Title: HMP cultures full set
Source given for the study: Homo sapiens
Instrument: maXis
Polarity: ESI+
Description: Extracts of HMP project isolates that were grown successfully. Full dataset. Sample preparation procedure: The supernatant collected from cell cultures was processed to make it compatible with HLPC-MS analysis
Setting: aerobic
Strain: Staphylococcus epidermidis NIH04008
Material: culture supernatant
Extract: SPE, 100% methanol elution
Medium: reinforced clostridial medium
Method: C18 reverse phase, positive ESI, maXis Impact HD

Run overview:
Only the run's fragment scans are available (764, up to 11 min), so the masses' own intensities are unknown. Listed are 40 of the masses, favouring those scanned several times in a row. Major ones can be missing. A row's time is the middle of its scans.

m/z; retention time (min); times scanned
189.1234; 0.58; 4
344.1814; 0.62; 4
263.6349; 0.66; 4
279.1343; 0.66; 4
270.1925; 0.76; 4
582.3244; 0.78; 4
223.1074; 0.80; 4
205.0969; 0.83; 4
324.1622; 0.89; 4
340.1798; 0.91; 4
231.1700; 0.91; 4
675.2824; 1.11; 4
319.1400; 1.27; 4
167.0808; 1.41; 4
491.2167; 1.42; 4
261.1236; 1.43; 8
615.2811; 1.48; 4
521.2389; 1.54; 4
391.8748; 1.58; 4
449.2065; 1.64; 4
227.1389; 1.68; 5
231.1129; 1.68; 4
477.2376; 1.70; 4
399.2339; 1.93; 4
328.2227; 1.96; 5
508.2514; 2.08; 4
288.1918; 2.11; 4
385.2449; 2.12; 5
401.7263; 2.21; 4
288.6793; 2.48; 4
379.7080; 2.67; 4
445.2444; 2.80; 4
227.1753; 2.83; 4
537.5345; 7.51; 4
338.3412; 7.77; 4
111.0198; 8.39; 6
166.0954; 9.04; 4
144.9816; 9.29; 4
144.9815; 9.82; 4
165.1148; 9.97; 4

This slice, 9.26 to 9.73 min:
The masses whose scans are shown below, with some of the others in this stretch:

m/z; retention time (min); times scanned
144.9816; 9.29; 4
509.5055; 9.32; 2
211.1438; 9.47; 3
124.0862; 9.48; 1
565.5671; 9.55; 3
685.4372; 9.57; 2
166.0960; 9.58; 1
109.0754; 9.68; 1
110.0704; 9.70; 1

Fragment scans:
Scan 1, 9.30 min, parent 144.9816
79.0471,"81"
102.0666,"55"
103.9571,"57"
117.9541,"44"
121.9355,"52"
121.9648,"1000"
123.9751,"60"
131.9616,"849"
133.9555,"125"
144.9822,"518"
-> Reads as inorganic or metal-containing ion. Confidence 0.80.

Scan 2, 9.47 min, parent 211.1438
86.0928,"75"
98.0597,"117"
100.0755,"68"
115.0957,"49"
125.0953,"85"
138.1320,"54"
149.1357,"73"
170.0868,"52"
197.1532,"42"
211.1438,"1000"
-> C11H19N2O2+; most likely C11H18N2O2 as [M+H]+. No structure assigned.

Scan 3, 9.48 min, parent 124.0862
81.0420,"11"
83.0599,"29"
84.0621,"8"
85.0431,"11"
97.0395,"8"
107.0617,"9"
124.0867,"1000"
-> Best ion formula, uncertain: C6H10N3+.

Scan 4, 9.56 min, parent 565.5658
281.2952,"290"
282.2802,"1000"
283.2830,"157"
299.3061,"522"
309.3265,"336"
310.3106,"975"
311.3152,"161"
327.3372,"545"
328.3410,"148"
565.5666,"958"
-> The ion is C36H73N2O2+. Confidence 1.00. Class: Fatty Acyls.
Annotated peaks: 565.5666: precursor; 327.3372: C20H43N2O+; 310.3106: C20H40NO+; 309.3265: C20H41N2+; 299.3061: C18H39N2O+; 281.2952: C18H37N2+

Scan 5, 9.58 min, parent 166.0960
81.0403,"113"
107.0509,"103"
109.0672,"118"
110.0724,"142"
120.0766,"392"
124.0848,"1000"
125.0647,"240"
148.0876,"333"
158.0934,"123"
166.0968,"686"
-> Best ion formula, uncertain: C8H12N3O+. A better scan would help confirm this. Some main peaks are unassigned, so the spectrum may be mixed.

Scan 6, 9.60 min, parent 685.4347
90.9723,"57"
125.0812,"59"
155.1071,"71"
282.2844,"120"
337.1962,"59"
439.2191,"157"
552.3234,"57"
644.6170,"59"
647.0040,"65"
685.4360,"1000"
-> Best ion formula, uncertain: C42H63NaO4P+. A better scan would help confirm this.

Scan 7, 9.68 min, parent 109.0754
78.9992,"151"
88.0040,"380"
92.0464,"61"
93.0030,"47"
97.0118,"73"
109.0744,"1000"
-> Best ion formula, uncertain: C6H9N2+. A better scan would help confirm this.

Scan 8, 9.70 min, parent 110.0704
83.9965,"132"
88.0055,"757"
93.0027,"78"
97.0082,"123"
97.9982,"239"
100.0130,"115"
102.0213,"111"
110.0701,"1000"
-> C5H8N3+; most likely C5H7N3 as [M+H]+. No structure assigned.

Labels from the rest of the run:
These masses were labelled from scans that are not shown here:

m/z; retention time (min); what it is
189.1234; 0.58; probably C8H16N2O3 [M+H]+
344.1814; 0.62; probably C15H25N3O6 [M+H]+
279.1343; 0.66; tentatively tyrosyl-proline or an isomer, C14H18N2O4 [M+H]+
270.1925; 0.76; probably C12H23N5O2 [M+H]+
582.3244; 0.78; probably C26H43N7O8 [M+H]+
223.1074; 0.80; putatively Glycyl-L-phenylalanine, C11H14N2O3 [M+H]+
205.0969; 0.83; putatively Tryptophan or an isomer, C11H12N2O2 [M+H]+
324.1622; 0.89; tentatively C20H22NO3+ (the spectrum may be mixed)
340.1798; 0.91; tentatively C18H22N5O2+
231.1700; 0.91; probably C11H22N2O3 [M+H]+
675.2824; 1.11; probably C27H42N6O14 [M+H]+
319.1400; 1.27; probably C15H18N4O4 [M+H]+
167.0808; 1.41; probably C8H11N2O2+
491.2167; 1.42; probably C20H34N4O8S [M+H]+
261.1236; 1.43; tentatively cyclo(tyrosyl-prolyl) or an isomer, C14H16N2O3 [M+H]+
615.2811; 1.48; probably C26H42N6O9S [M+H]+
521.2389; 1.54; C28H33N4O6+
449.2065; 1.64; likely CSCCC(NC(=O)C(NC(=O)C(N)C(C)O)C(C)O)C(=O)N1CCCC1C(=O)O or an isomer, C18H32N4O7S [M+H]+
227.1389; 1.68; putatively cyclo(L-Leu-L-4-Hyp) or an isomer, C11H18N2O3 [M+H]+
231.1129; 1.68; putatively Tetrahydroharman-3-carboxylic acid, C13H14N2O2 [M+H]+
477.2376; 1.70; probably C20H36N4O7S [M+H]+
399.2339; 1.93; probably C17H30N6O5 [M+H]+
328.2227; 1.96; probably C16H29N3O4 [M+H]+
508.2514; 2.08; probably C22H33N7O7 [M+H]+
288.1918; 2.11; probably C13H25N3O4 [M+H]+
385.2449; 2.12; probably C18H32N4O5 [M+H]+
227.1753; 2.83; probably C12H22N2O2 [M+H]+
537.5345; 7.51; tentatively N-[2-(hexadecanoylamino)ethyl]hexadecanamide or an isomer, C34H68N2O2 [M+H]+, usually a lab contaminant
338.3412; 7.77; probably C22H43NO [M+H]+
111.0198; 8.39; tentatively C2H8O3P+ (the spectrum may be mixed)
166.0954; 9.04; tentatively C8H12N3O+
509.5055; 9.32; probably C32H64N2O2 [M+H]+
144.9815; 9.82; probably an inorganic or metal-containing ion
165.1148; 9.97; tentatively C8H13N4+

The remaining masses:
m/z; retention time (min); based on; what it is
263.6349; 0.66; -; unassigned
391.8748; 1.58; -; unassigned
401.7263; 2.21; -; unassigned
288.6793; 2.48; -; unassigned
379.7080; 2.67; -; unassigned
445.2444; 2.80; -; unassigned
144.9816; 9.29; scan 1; probably an inorganic or metal-containing ion
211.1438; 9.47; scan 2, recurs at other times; probably C11H18N2O2 [M+H]+ (perhaps background, or a peak's tail)
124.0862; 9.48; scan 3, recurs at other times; tentatively C6H10N3+ (perhaps background, or a peak's tail)
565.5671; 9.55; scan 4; C36H73N2O2+
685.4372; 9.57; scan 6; tentatively C42H63NaO4P+
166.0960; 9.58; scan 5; tentatively C8H12N3O+ (the spectrum may be mixed)
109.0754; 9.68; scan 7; tentatively C6H9N2+
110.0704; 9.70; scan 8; probably C5H7N3 [M+H]+